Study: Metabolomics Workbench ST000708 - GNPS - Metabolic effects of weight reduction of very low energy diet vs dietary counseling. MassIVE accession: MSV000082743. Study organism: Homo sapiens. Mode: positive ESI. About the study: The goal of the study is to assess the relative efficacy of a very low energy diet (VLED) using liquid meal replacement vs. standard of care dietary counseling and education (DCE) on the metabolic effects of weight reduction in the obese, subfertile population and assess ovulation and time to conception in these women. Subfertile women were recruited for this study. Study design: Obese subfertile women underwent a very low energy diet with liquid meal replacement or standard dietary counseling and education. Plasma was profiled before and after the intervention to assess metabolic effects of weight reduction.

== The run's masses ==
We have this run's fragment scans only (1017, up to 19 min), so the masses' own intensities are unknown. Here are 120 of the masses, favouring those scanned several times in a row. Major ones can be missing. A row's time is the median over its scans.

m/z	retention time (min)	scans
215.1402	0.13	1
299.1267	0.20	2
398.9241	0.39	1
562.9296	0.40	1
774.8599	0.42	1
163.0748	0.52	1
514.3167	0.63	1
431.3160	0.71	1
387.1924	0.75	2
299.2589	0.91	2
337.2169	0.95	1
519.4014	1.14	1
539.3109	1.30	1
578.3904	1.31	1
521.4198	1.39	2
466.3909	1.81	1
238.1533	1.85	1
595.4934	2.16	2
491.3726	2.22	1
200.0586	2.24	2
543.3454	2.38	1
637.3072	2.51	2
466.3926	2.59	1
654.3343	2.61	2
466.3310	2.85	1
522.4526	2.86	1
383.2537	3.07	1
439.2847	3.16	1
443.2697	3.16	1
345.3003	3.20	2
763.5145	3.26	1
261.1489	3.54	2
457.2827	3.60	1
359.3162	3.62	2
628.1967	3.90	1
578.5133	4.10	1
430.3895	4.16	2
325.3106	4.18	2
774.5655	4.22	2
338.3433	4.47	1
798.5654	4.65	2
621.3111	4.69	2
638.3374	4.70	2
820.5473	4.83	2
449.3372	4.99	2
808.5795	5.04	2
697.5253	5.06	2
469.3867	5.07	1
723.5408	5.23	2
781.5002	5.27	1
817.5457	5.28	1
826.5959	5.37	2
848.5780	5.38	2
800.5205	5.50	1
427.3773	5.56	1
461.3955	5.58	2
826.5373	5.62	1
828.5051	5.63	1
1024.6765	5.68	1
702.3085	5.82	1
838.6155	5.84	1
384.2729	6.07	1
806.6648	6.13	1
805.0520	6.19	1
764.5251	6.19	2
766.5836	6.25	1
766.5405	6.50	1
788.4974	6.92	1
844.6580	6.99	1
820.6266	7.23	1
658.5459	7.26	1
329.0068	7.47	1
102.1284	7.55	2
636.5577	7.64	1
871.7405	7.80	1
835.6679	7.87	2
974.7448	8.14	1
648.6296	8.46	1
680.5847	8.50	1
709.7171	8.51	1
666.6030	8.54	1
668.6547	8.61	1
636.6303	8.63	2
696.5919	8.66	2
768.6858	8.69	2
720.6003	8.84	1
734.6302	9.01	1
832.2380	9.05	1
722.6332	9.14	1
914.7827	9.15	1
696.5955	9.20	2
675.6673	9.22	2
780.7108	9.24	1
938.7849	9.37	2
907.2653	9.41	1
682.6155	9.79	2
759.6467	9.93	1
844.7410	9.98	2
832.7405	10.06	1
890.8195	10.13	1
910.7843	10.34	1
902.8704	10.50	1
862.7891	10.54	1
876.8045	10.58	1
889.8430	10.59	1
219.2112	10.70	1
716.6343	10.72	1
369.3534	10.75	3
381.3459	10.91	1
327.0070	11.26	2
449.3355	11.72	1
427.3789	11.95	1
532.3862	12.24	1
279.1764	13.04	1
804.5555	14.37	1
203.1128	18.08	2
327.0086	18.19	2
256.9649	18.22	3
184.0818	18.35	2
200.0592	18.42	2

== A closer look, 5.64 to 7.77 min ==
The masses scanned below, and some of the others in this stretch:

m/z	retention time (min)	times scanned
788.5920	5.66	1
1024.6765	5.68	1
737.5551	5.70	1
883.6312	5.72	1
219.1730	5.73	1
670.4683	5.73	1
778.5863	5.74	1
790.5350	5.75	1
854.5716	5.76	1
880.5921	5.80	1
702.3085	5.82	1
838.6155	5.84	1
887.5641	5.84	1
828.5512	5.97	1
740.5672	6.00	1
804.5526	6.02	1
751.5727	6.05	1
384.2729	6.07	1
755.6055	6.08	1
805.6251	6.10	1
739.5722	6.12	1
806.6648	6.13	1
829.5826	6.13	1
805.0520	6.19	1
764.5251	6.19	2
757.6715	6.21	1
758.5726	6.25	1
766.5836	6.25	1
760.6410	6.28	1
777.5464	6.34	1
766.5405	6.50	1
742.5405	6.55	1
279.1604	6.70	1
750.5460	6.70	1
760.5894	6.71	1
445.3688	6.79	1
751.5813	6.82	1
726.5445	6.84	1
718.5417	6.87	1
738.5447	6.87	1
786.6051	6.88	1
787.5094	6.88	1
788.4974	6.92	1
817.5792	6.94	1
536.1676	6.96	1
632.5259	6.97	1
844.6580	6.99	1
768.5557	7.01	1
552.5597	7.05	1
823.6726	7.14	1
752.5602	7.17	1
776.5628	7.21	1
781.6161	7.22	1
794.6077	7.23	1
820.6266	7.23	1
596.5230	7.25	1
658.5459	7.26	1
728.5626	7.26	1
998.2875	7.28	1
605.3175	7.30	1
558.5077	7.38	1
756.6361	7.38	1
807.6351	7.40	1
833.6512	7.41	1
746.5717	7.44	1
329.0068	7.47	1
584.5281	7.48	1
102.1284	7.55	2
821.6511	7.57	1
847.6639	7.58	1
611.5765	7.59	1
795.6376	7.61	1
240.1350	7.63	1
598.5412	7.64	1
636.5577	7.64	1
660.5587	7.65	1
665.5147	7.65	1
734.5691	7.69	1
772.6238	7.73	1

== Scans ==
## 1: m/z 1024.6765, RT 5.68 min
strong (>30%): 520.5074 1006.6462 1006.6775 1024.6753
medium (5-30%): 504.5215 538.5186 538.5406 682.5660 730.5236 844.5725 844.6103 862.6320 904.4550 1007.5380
Best ion formula, uncertain: C52H98NO18+.

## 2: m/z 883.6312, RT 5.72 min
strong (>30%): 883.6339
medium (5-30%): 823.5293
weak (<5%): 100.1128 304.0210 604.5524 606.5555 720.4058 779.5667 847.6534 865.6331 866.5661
Precursor loses HCl to 847.6534. Fragments with one fitting formula: 100.1128 C6H14N+.

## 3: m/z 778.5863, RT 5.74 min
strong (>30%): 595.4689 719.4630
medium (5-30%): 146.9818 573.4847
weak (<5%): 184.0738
The ion is C42H82N3NaO6P+. This ion alone may not settle the call.

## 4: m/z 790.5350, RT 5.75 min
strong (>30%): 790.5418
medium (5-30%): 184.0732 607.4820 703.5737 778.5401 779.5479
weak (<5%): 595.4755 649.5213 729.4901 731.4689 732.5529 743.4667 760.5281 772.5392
Best ion formula, uncertain: C45H77NO8P+. This scan alone may not settle the call.

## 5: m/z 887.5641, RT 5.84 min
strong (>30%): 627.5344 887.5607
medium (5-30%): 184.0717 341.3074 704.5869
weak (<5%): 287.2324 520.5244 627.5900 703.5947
Tentatively the lipid PI 38:4 (C47H83O13P, [M+H]+).
Annotated peaks: 627.5344 C41H71O4+ | 887.5607 C47H84O13P+ (precursor)

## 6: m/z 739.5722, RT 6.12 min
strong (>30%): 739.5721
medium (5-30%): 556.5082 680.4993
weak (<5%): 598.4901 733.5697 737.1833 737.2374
C40H81N2NaO6P+; most likely C40H81N2O6P as [M+Na]+. No structure assigned.
Annotated peaks: 680.4993 C37H72NNaO6P+ loss of C3H9N | 739.5721 C40H81N2NaO6P+ (precursor)

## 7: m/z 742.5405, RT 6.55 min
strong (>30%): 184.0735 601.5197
Best ion formula, uncertain: C41H77NO8P+.
Annotated peaks: 184.0735 C5H15NO4P+ | 601.5197 C39H69O4+

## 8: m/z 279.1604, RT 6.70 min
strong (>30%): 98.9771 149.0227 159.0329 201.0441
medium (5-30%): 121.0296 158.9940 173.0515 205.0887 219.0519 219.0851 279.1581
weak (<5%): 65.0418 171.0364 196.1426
Likely calcium adduct ion: CaC10H27N2O4+.

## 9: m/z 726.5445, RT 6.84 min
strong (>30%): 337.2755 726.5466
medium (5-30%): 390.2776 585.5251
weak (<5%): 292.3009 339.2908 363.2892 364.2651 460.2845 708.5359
[M+H]+ of PE O-36:4, C41H76NO7P.
Annotated peaks: 337.2755 C21H37O3+ | 363.2892 C23H39O3+ | 460.2845 C23H43NO6P+ | 585.5251 C39H69O3+ | 708.5359 C41H75NO6P+ loss of H2O | 726.5466 C41H77NO7P+ (precursor)

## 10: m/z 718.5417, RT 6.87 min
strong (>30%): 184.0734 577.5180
The ion is C39H77NO8P+.
Annotated peaks: 184.0734 C5H15NO4P+ | 577.5180 C37H69O4+

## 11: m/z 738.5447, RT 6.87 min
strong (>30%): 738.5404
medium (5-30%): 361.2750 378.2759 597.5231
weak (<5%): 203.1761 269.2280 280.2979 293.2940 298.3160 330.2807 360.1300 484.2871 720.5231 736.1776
C42H77NO7P+; most likely C42H76NO7P as [M+H]+. No structure assigned. Class: Glycerophospholipids.
Annotated peaks: 269.2280 C20H29+ | 361.2750 C23H37O3+ | 378.2759 C19H41NO4P+ | 597.5231 C40H69O3+ | 738.5404 C42H77NO7P+ (precursor)

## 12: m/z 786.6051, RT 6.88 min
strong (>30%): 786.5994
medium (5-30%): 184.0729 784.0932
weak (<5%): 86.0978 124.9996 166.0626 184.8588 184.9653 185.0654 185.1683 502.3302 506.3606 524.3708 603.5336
Lipid: PC 36:2 (C44H84NO8P, [M+H]+).
Annotated peaks: 124.9996 C2H6O4P+ | 184.0729 C5H15NO4P+ | 502.3302 C26H49NO6P+ | 524.3708 C26H55NO7P+ | 603.5336 C39H71O4+ | 786.5994 C44H85NO8P+ (precursor)

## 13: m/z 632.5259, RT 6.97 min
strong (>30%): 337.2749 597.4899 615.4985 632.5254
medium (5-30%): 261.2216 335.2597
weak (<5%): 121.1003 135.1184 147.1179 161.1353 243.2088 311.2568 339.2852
Lipid: DG 18:2_18:3 (C39H66O5, [M+NH4]+).
Annotated peaks: 261.2216 C18H29O+ | 311.2568 C19H35O3+ | 335.2597 C21H35O3+ | 337.2749 C21H37O3+ | 597.4899 C39H65O4+ loss of H2O + NH3 | 615.4985 C39H67O5+ loss of NH3 | 632.5254 C39H70NO5+ (precursor)

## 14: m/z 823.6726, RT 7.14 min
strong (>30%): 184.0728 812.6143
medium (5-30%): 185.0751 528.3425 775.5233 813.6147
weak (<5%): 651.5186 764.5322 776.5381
Likely the lipid SM 43:4;O2 (C48H91N2O6P, [M+H]+).

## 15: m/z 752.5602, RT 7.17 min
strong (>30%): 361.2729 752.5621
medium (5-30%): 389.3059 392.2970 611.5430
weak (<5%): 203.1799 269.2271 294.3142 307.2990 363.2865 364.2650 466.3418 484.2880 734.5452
[M+H]+ of PE O-38:5, C43H78NO7P.
Annotated peaks: 203.1799 C15H23+ | 294.3142 C20H40N+ | 307.2990 C21H39O+ | 361.2729 C23H37O3+ | 364.2650 C25H34NO+ | 389.3059 C25H41O3+ | 392.2970 C27H38NO+ | 611.5430 C41H71O3+ | 752.5621 C43H79NO7P+ (precursor)

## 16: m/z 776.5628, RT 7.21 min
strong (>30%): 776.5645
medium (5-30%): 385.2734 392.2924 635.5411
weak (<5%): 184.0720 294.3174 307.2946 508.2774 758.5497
Level 4: C45H79NO7P+.
Annotated peaks: 392.2924 C20H43NO4P+ | 635.5411 C43H71O3+ | 776.5645 C45H79NO7P+ (precursor)

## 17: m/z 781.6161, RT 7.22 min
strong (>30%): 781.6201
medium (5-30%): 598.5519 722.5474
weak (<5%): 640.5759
C43H87N2NaO6P+; most likely C43H87N2O6P as [M+Na]+. No structure assigned.
Annotated peaks: 598.5519 C38H73NNaO2+ | 722.5474 C40H78NNaO6P+ loss of C3H9N | 781.6201 C43H87N2NaO6P+ (precursor)

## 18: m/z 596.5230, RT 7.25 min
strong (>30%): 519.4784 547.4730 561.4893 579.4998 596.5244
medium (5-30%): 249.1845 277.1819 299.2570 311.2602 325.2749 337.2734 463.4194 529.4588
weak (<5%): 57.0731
C36H70NO5+; most likely C36H66O5 as [M+NH4]+. No structure assigned. Class: Glycerolipids.
Annotated peaks: 249.1845 C16H25O2+ | 299.2570 C18H35O3+ | 311.2602 C22H33N+• | 325.2749 C20H37O3+ | 337.2734 C21H37O3+ | 463.4194 C33H53N+• | 519.4784 C34H63O3+ loss of C2H7NO2 | 547.4730 C35H63O4+ | 561.4893 C36H65O4+ loss of H2O + NH3 | 579.4998 C36H67O5+ loss of NH3 | 596.5244 C36H70NO5+ (precursor)

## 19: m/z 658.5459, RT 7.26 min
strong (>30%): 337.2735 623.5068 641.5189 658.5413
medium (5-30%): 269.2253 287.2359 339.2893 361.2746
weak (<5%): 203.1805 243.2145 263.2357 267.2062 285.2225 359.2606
diacylglycerol; DG 38:6; C41H68O5; [M+NH4]+. Only the total of carbons and double bonds is known.
Annotated peaks: 203.1805 C15H23+ | 263.2357 C18H31O+ | 269.2253 C20H29+ | 285.2225 C20H29O+ | 287.2359 C20H31O+ | 337.2735 C21H37O3+ | 339.2893 C21H39O3+ | 361.2746 C23H37O3+ | 623.5068 C41H67O4+ loss of H2O + NH3 | 658.5413 C41H72NO5+ (precursor)

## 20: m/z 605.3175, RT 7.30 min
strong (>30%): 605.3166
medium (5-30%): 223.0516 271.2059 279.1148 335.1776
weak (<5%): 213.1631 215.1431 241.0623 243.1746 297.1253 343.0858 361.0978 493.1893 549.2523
C33H50O6P2, [M+H]+: Bis (2,4-di-tert-butylphenyl) pentaerythritol diphosphite or an isomer (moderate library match). c1(OP2OCC3(CO2)COP(Oc2ccc(C(C)(C)C)cc2C(C)(C)C)OC3)ccc(C(C)(C)C)cc1C(C)(C)C.
Annotated peaks: 213.1631 C16H21+ | 215.1431 C15H19O+ | 223.0516 C11H12O3P+ | 243.1746 C17H23O+ | 271.2059 C19H27O+ | 279.1148 C15H20O3P+ | 335.1776 C19H28O3P+ | 605.3166 C33H51O6P2+ (precursor)

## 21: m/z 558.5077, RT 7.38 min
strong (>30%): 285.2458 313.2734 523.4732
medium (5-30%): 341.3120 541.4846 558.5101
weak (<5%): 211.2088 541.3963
The ion is C33H68NO5+. Class: Glycerolipids.
Annotated peaks: 285.2458 C20H31N+• | 313.2734 C19H37O3+ | 523.4732 C33H63O4+ loss of H2O + NH3 | 541.4846 C33H65O5+ loss of NH3 | 558.5101 C33H68NO5+ (precursor)

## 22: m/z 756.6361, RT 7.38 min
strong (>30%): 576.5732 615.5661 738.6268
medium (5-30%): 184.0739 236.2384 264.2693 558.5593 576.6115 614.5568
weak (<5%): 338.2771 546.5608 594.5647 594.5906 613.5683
C44H86NO8+; most likely C44H85NO8 as [M+H]+. No structure assigned. Class: Sphingolipids.
Annotated peaks: 236.2384 C16H30N+ | 264.2693 C18H34N+ | 546.5608 C37H72NO+ | 558.5593 C38H72NO+ | 576.5732 C38H74NO2+ | 738.6268 C44H84NO7+ loss of H2O

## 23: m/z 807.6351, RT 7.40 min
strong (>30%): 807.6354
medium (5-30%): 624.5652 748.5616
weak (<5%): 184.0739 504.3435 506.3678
[M+Na]+ of SM 40:2;O2, C45H89N2O6P.
Annotated peaks: 748.5616 C42H80NNaO6P+ loss of C3H9N | 807.6354 C45H89N2NaO6P+ (precursor)

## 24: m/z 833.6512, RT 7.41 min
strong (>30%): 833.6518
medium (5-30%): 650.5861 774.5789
[M+Na]+ of SM 42:3;O2, C47H91N2O6P.
Annotated peaks: 774.5789 C44H82NNaO6P+ loss of C3H9N | 833.6518 C47H91N2NaO6P+ (precursor)

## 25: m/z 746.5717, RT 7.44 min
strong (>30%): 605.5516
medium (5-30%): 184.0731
The ion is C41H81NO8P+.
Annotated peaks: 184.0731 C5H15NO4P+ | 605.5516 C39H73O4+

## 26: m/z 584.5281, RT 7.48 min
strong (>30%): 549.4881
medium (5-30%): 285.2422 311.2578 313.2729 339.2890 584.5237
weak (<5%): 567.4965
C35H70NO5+; most likely C35H66O5 as [M+NH4]+. No structure assigned.
Annotated peaks: 285.2422 C17H33O3+ | 311.2578 C19H35O3+ | 313.2729 C19H37O3+ | 339.2890 C21H39O3+ | 549.4881 C35H65O4+ loss of H2O + NH3 | 567.4965 C35H67O5+ loss of NH3 | 584.5237 C35H70NO5+ (precursor)

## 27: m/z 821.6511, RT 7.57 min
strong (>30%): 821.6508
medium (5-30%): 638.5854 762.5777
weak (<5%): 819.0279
C46H91N2NaO6P+; most likely C46H91N2O6P as [M+Na]+. No structure assigned.
Annotated peaks: 762.5777 C43H82NNaO6P+ loss of C3H9N | 821.6508 C46H91N2NaO6P+ (precursor)

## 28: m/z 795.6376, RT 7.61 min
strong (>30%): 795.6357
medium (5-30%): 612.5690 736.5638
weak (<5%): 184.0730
C44H89N2NaO6P+; most likely C44H89N2O6P as [M+Na]+. No structure assigned.
Annotated peaks: 736.5638 C41H80NNaO6P+ loss of C3H9N | 795.6357 C44H89N2NaO6P+ (precursor)

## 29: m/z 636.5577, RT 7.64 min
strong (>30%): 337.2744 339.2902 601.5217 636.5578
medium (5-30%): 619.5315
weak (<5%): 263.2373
diacylglycerol; DG 18:1_18:2; C39H70O5; [M+NH4]+.
Annotated peaks: 337.2744 C21H37O3+ | 339.2902 C21H39O3+ | 601.5217 C39H69O4+ loss of H2O + NH3 | 619.5315 C39H71O5+ loss of NH3 | 636.5578 C39H74NO5+ (precursor)

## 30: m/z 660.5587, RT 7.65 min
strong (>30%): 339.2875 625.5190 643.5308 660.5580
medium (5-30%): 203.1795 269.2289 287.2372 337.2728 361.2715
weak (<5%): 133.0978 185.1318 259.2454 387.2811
Level 3: DG 18:1_20:4 | C41H70O5 | [M+NH4]+. Double-bond positions are not determined.
Annotated peaks: 203.1795 C15H23+ | 287.2372 C20H31O+ | 337.2728 C21H37O3+ | 625.5190 C41H69O4+ loss of H2O + NH3 | 643.5308 C41H71O5+ loss of NH3 | 660.5580 C41H74NO5+ (precursor)

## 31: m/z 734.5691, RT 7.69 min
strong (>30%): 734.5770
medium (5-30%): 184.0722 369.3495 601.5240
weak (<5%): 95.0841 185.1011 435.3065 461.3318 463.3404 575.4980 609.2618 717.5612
Level 3: PC 32:0 | C40H80NO8P | [M+H]+.

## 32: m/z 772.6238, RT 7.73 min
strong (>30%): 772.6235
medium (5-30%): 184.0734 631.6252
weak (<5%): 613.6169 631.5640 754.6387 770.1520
Lipid: PC O-36:2 (C44H86NO7P, [M+H]+).
Annotated peaks: 184.0734 C5H15NO4P+ | 613.6169 C42H79NO+• | 631.5640 C41H75O4+ | 772.6235 C44H87NO7P+ (precursor)

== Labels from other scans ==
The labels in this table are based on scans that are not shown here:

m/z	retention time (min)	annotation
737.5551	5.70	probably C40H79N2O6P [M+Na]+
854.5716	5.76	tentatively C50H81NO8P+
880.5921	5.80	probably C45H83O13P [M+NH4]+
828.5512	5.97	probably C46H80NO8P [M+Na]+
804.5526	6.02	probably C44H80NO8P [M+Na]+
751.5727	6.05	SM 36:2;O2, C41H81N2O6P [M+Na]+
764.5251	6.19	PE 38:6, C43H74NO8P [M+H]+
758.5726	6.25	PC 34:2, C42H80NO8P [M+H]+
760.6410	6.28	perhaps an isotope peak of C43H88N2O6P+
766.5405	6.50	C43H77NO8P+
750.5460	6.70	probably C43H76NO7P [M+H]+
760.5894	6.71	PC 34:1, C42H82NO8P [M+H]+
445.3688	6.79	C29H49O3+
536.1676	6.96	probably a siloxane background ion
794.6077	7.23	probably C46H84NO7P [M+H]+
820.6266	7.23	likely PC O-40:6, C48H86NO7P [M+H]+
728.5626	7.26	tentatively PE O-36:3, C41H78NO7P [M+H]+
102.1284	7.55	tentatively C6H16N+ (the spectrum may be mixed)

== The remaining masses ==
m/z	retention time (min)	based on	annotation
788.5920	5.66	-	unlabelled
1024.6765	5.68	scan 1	tentatively C52H98NO18+
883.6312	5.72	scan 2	unlabelled
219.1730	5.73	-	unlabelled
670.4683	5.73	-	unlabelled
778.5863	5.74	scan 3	probably C42H82N3NaO6P+
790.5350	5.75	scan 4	tentatively C45H77NO8P+
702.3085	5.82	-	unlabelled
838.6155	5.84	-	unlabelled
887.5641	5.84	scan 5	tentatively PI 38:4, C47H83O13P [M+H]+
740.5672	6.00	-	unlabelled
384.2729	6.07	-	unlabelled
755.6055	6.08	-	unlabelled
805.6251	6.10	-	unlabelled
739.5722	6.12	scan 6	probably C40H81N2O6P [M+Na]+
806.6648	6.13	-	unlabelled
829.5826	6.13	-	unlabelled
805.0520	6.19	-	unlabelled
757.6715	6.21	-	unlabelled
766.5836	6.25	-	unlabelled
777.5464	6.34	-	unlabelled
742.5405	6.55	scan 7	tentatively C41H77NO8P+
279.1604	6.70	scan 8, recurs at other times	probably a calcium adduct ion (perhaps background, or a peak's tail)
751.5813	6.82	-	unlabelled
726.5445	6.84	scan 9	PE O-36:4, C41H76NO7P [M+H]+
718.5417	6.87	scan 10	C39H77NO8P+
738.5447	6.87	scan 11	probably C42H76NO7P [M+H]+
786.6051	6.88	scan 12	PC 36:2, C44H84NO8P [M+H]+
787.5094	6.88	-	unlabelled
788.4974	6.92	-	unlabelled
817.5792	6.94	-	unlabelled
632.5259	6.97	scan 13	DG 18:2_18:3, C39H66O5 [M+NH4]+
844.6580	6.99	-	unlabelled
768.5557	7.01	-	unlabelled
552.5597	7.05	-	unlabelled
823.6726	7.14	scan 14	likely SM 43:4;O2, C48H91N2O6P [M+H]+
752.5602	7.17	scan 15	PE O-38:5, C43H78NO7P [M+H]+
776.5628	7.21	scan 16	C45H79NO7P+
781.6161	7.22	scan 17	probably C43H87N2O6P [M+Na]+
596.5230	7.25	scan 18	probably C36H66O5 [M+NH4]+
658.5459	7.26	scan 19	DG 38:6, C41H68O5 [M+NH4]+
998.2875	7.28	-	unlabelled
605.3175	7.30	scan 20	tentatively Bis (2,4-di-tert-butylphenyl) pentaerythritol diphosphite or an isomer, C33H50O6P2 [M+H]+, usually a lab contaminant
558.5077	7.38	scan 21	C33H68NO5+
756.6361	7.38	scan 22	probably C44H85NO8 [M+H]+
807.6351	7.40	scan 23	SM 40:2;O2, C45H89N2O6P [M+Na]+
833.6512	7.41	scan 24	SM 42:3;O2, C47H91N2O6P [M+Na]+
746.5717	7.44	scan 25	C41H81NO8P+
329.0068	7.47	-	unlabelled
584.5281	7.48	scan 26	probably C35H66O5 [M+NH4]+
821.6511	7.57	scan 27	probably C46H91N2O6P [M+Na]+
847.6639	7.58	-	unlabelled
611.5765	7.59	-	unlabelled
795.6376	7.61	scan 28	probably C44H89N2O6P [M+Na]+
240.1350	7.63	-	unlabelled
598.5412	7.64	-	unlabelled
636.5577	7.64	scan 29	DG 18:1_18:2, C39H70O5 [M+NH4]+
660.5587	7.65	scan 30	DG 18:1_20:4, C41H70O5 [M+NH4]+
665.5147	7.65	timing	probably [M+Na]+ of the molecule that gives 660.5587 (DG 18:1_20:4)
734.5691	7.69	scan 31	PC 32:0, C40H80NO8P [M+H]+
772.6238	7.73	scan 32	PC O-36:2, C44H86NO7P [M+H]+

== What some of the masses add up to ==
- At 7.65 min, 2 masses probably come from one molecule, DG 18:1_20:4 (C41H70O5): 660.5587 [M+NH4]+ and 665.5147 [M+Na]+.